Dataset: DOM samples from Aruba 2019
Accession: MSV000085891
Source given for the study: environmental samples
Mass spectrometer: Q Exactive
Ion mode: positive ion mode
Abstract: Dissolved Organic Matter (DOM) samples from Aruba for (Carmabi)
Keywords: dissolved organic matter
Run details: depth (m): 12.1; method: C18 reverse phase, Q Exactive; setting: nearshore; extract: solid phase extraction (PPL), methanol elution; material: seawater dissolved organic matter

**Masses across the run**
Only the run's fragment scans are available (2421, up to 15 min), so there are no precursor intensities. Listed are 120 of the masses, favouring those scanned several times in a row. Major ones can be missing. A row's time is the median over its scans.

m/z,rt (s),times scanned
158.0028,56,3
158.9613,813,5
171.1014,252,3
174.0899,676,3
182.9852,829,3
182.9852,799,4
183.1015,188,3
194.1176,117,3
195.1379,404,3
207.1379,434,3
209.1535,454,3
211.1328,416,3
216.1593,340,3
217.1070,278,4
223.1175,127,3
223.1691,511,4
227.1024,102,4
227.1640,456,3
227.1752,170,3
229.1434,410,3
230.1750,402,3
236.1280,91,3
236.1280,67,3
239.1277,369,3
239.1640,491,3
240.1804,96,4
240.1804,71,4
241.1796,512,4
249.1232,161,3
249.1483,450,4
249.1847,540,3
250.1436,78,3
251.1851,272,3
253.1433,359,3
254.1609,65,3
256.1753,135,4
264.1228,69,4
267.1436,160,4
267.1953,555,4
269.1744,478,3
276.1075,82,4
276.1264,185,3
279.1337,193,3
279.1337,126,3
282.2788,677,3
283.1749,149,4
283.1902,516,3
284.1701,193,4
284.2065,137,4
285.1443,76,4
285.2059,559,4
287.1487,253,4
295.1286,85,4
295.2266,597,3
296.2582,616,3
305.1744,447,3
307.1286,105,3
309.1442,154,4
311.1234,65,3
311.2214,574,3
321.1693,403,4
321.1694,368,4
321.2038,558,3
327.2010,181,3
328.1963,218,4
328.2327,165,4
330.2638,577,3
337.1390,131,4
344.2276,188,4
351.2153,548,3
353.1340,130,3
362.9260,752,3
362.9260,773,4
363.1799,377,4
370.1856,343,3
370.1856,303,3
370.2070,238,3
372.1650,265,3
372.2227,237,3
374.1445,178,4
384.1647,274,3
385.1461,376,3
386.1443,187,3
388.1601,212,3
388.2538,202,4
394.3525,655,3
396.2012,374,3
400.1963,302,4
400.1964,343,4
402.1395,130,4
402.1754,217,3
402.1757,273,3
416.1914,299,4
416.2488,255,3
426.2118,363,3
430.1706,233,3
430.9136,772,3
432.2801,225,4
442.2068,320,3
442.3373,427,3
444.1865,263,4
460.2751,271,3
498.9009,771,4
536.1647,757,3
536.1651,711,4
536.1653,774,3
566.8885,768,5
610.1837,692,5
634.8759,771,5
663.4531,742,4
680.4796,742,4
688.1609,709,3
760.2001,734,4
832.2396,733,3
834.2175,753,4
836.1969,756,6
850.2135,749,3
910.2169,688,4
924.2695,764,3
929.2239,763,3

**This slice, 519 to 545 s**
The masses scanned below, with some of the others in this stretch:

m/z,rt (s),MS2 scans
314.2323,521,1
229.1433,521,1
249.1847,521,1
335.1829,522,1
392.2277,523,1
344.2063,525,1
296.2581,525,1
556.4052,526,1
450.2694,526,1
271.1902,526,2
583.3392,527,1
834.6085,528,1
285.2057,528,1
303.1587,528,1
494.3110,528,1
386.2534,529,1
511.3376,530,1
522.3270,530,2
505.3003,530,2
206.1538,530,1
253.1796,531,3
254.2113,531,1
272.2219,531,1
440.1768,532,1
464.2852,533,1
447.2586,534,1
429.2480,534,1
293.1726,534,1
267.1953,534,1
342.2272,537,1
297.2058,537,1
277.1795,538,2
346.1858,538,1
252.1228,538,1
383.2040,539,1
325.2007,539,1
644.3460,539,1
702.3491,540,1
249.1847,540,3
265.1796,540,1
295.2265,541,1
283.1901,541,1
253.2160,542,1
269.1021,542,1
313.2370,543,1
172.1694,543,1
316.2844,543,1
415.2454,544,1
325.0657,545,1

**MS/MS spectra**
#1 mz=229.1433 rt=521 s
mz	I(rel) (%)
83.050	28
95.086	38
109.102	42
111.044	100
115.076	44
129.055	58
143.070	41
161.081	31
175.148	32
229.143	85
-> Ion formula C12H21O4+; adduct and structure open. (p = 0.99)

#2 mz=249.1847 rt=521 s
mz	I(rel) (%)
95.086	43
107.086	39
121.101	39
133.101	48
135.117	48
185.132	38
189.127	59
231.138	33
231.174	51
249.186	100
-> Fragment formulas: 231.174 C16H23O+, 189.127 C13H17O+. Ion formula C16H25O2+; adduct and structure open. (p = 1.00)

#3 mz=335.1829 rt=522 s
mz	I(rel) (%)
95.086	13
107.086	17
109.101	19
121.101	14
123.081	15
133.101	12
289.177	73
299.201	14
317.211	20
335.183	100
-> Precursor loses CH2O2 to 289.177. Best ion formula, uncertain: C17H28NaO5+. Another ion of the same compound would help confirm this. (p = 0.90)

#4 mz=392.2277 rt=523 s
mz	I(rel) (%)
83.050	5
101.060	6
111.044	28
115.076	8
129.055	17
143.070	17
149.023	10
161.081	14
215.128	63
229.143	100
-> Likely formula C18H30O8 ([M+NH4]+, ion C18H34NO8+). (p = 1.00). Class: Carboxylic acids and derivatives.
Candidates for C18H30O8 [M+NH4]+, with the chance of each: CC(C)(COC(=O)CCCCCC(=O)O)COC(=O)CCCCC(=O)O (in silico), p=15%; other, p=85%

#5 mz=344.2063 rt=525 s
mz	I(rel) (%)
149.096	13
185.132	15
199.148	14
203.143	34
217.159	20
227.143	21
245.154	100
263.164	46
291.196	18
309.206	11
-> Likely formula C17H26O6 ([M+NH4]+, ion C17H30NO6+). (p = 0.96).
Candidates for C17H26O6 [M+NH4]+, with the chance of each: CC1C(O)C(CC(=O)O)C(=O)C2(C)C3CC(C)(C)C3C(O)C12O, p=6%; CC1CCC2C(C)C(CC(=O)O)OC3OC4(C)CCC1C32OO4, p=5%; other, p=89%

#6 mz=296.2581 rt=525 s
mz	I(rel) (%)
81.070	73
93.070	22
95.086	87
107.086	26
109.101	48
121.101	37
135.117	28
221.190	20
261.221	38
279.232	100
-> Ion formula C18H34NO2+; adduct and structure open. (p = 1.00)

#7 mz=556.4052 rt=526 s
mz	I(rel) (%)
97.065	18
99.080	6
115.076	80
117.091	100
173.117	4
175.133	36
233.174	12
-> Assigned ions: 233.174 C12H25O4+, 175.133 C9H19O3+, 117.091 C6H13O2+, 115.076 C6H11O2+, 99.080 C6H11O+, 97.065 C6H9O+. Likely formula C27H54O10 ([M+NH4]+, ion C27H58NO10+). (p = 0.96)

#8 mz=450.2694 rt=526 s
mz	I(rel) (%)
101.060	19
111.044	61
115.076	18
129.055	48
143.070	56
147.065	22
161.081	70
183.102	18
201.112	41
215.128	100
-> Peaks explained: 215.128 C11H19O4+, 161.081 C7H13O4+, 111.044 C6H7O2+. Likely formula C21H36O9 ([M+NH4]+, ion C21H40NO9+). (p = 0.98)

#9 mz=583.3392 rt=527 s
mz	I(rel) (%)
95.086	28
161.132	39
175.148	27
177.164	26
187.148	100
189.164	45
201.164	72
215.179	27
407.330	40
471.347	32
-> By mass alone: 161.132 C12H17+, 95.086 C7H11+. Candidate ion formulas, none certain: C31H52O8P+ 0.54; C36H48NaO5+ 0.09. If right, neutral C31H51O8P, [M+H]+. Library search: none.

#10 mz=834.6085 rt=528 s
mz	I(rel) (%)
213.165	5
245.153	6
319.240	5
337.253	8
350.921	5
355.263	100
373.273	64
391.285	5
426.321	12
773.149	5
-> Ion formula C48H84NO10+; adduct and structure open. (p = 0.95)

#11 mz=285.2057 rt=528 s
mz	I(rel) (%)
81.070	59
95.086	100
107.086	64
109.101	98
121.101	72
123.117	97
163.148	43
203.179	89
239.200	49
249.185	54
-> Likely formula C16H28O4 ([M+H]+, ion C16H29O4+). (p = 0.72)

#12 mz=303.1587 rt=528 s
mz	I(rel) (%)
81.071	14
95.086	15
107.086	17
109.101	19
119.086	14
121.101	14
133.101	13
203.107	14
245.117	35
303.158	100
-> Peaks explained: 245.117 C15H17O3+, 109.101 C8H13+, 107.086 C8H11+, 95.086 C7H11+. Ion formula C18H23O4+; adduct and structure open. (p = 0.99)

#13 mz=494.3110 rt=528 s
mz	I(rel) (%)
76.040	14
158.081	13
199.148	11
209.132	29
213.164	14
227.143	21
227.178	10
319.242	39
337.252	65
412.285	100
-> Assigned ions: 412.285 C26H38NO3+, 337.252 C24H33O+. Likely formula C27H43NO7 ([M+H]+, ion C27H44NO7+). (p = 0.88). Class: Steroids and steroid derivatives.
Candidates for C27H43NO7 [M+H]+, with the chance of each: CC(CCC(=O)NCC(=O)O)C1CCC2C3C(O)CC4CC(OC=O)CCC4(C)C3CC(O)C12C (in silico), p=7%; CC(CCC(=O)NCC(=O)O)C1CCC2C3C(OC=O)CC4CC(O)CCC4(C)C3CC(O)C12C (in silico), p=3%; other, p=90%

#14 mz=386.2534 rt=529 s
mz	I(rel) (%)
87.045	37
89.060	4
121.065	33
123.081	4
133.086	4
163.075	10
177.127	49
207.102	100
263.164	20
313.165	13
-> Assigned product ions: 313.165 C16H25O6+, 207.102 C12H15O3+, 177.127 C12H17O+, 163.075 C10H11O2+, 121.065 C8H9O+, 87.045 C4H7O2+. Likely Cc1cc(CCC(=O)OCCOCCOCCO)cc(C(C)(C)C)c1O (C20H32O6, [M+NH4]+). (p = 0.79). Class: Benzene and substituted derivatives.
Candidates for C20H32O6 [M+NH4]+, with the chance of each: Cc1cc(CCC(=O)OCCOCCOCCO)cc(C(C)(C)C)c1O, p=79%; other, p=21%

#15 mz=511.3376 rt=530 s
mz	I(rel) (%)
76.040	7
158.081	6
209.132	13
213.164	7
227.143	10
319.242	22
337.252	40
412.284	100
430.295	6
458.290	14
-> Comes out with scan 13, and together they fit one molecule, C27H43NO7, as [M+H]+ there and [M+NH4]+ here. So this ion is probably C27H47N2O7+.

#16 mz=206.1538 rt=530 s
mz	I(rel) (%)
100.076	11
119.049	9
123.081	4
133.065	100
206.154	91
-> Likely formula C13H19NO ([M+H]+, ion C13H20NO+). (p = 0.99) Class: Benzene and substituted derivatives.

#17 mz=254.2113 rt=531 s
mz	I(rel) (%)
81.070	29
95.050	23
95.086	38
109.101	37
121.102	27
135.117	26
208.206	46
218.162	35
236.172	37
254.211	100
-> Ion formula C15H28NO2+; adduct and structure open. (p = 0.98)

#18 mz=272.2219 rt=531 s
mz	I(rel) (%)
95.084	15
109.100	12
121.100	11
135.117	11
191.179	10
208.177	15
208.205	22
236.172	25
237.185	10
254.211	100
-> Ion formula C15H30NO3+; adduct and structure open. Another ion of the same compound would help confirm this. (p = 0.97)

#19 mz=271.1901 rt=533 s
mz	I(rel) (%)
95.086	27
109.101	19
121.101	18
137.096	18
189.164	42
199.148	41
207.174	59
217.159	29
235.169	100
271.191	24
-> Precursor loses 2 H2O to 235.169, 3 H2O to 217.159, CH2O2 + H2O to 207.174. Likely formula C15H26O4 ([M+H]+, ion C15H27O4+). (p = 0.84) Class: Fatty Acyls.

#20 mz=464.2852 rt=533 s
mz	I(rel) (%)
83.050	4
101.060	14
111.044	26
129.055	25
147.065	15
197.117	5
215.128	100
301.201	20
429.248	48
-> Likely formula C22H38O9 ([M+NH4]+, ion C22H42NO9+). (p = 0.99) Class: Carboxylic acids and derivatives.

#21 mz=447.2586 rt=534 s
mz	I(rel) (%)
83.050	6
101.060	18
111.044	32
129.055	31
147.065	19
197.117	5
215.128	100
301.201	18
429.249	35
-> Elutes with scan 20, and the two masses fit one molecule, C22H38O9, as [M+NH4]+ there and [M+H]+ here. So this ion is probably C22H39O9+.

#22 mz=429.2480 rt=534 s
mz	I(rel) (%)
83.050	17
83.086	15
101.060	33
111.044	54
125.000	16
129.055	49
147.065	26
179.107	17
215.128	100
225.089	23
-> Comes out with scan 20, and together they fit one molecule, C22H38O9, as [M+NH4]+ there and [M+H-H2O]+ here. That would make the ion C22H37O8+.

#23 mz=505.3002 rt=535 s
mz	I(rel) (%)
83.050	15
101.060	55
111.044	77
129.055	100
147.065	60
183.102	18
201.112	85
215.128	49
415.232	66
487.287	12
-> Fragment formulas: 201.112 C10H17O4+, 129.055 C6H9O3+, 111.044 C6H7O2+. Likely formula C25H44O10 ([M+H]+, ion C25H45O10+). (p = 0.83)

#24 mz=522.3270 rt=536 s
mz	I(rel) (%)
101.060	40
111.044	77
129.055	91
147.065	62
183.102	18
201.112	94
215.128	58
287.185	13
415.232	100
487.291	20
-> Appears at about the same time as scan 23, and together they fit one molecule, C25H44O10, as [M+H]+ there and [M+NH4]+ here. That would make the ion C25H48NO10+.

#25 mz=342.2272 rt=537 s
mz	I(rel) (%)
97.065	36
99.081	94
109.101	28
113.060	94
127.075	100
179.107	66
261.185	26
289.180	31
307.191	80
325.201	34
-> Peaks explained: 127.075 C7H11O2+, 99.081 C6H11O+. Ion formula C18H32NO5+; adduct and structure open. (p = 1.00)

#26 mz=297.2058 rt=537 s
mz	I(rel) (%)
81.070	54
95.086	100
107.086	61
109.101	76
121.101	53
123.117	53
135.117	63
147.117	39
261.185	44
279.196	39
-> Ion formula C17H29O4+; adduct and structure open. (p = 0.97)

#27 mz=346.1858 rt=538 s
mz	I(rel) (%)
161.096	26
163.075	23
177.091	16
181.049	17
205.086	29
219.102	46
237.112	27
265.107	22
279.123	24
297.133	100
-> Assigned ions: 297.133 C15H21O6+, 237.112 C13H17O4+, 219.102 C13H15O3+, 161.096 C11H13O+. Likely formula C16H24O7 ([M+NH4]+, ion C16H28NO7+). (p = 0.99)

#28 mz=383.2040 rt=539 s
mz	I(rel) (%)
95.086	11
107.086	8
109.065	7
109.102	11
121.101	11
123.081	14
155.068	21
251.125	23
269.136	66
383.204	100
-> By mass alone: 123.081 C8H11O+, 121.101 C9H13+, 109.102 C8H13+, 107.086 C8H11+, 95.086 C7H11+. Candidate ion formulas, none certain: C18H32NaO7+ 0.27. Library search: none.

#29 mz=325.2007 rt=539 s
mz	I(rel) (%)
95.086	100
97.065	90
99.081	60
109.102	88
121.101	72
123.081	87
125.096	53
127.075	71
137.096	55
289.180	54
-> Assigned product ions: 123.081 C8H11O+, 109.102 C8H13+, 97.065 C6H9O+, 95.086 C7H11+. Best ion formula, uncertain: C18H29O5+. (p = 0.76)

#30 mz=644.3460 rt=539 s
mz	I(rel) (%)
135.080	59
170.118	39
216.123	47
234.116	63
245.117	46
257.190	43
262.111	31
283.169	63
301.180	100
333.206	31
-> By mass alone: 170.118 C9H16NO2+, 135.080 C9H11O+. Candidate ion formulas, none certain: C32H54NO10S+ 0.72. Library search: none.

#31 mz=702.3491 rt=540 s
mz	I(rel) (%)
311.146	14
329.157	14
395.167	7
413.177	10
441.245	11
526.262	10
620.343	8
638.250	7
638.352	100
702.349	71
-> [M+Na]+ of C32H57NO12S; a weak lead is Looekeyolide B, CCCC1OC(=O)C(CC(C)C)NC(=O)C(CC[S+](C)[O-])OC(=O)CC(OC)C(C)C2CC(OC)C(C)(O)C(O)(CC(O)C1C)O2 or something close to it. (p = 0.50).
Candidates for C32H57NO12S [M+Na]+, with the chance of each: Looekeyolide B, CCCC1OC(=O)C(CC(C)C)NC(=O)C(CC[S+](C)[O-])OC(=O)CC(OC)C(C)C2CC(OC)C(C)(O)C(O)(CC(O)C1C)O2, p=24%; other, p=76%

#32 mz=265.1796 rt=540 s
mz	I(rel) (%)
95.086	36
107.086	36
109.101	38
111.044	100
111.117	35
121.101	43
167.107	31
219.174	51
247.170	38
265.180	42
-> Ion formula C16H25O3+; adduct and structure open. (p = 1.00)

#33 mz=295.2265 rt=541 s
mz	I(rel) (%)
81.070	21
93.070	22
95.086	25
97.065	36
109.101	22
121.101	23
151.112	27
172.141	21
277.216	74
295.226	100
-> Ion formula C18H31O3+; adduct and structure open. (p = 1.00)

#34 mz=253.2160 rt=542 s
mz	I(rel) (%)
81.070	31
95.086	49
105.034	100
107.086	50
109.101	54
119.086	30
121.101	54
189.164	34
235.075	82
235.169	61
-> Assigned product ions: 121.101 C9H13+, 109.101 C8H13+. Ion formula C16H29O2+; adduct and structure open. (p = 0.98)

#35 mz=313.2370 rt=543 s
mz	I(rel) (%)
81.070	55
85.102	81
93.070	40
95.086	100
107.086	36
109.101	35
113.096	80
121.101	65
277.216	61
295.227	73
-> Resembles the [M+H-H2O]+ spectrum of FA 18:2;O3 (m/z 311.2217); the precursor differs by +H2. Ion formula C18H33O4+. The formula is firmer than the structure.

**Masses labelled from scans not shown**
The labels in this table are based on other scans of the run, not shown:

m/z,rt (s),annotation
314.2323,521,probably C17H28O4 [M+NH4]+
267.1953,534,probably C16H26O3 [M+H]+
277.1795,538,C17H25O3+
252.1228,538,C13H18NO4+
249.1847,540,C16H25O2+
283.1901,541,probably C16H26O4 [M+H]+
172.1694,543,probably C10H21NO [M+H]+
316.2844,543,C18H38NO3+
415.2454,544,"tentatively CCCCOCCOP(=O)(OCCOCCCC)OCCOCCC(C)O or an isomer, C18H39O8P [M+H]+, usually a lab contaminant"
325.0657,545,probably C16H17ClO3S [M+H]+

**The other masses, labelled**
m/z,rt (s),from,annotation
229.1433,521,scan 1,C12H21O4+
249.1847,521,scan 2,C16H25O2+
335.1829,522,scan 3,tentatively C17H28NaO5+
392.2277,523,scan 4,probably C18H30O8 [M+NH4]+
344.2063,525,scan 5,probably C17H26O6 [M+NH4]+
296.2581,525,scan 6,C18H34NO2+
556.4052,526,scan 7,probably C27H54O10 [M+NH4]+
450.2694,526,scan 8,probably C21H36O9 [M+NH4]+
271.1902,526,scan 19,probably C15H26O4 [M+H]+
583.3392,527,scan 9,unassigned
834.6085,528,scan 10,C48H84NO10+
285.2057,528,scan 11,probably C16H28O4 [M+H]+
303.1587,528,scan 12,C18H23O4+
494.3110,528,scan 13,probably C27H43NO7 [M+H]+
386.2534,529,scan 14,"likely Cc1cc(CCC(=O)OCCOCCOCCO)cc(C(C)(C)C)c1O, C20H32O6 [M+NH4]+, usually a lab contaminant"
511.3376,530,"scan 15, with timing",probably [M+NH4]+ of the molecule that gives 494.3110 (C27H43NO7)
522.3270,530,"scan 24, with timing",probably [M+NH4]+ of the molecule that gives 505.3003 (C25H44O10)
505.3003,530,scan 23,probably C25H44O10 [M+H]+
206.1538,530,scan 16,probably C13H19NO [M+H]+
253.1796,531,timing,probably [M+H-H2O]+ of the molecule that gives 271.1902 (C15H26O4)
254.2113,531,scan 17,C15H28NO2+
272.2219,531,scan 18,probably C15H30NO3+
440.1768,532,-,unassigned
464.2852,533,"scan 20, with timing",probably [M+NH4]+ of the molecule that gives 447.2586 (C22H38O9)
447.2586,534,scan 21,probably C22H38O9 [M+H]+
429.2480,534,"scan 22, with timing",probably [M+H-H2O]+ of the molecule that gives 447.2586 (C22H38O9)
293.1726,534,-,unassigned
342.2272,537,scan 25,C18H32NO5+
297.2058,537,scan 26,C17H29O4+
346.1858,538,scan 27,probably C16H24O7 [M+NH4]+
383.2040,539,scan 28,unassigned
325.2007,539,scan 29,tentatively C18H29O5+
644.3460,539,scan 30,unassigned
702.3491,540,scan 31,"tentatively Looekeyolide B or an isomer, C32H57NO12S [M+Na]+"
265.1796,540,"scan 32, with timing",probably [M+H-H2O]+ of the molecule that gives 283.1901 (C16H26O4)
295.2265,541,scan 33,C18H31O3+
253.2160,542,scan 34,C16H29O2+
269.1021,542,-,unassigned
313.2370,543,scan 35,C18H33O4+

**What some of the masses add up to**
- At 526 s, 2 masses probably come from one molecule, C15H26O4: 271.1902 [M+H]+ and 253.1796 [M+H-H2O]+.
- At 528 s, 2 masses probably come from one molecule, C27H43NO7: 494.3110 [M+H]+ and 511.3376 [M+NH4]+.
- At 530 s, 2 masses probably come from one molecule, C25H44O10: 505.3003 [M+H]+ and 522.3270 [M+NH4]+.
- At 534 s, 3 masses probably come from one molecule, C22H38O9: 447.2586 [M+H]+, 464.2852 [M+NH4]+ and 429.2480 [M+H-H2O]+.
- At 541 s, 2 masses probably come from one molecule, C16H26O4: 283.1901 [M+H]+ and 265.1796 [M+H-H2O]+.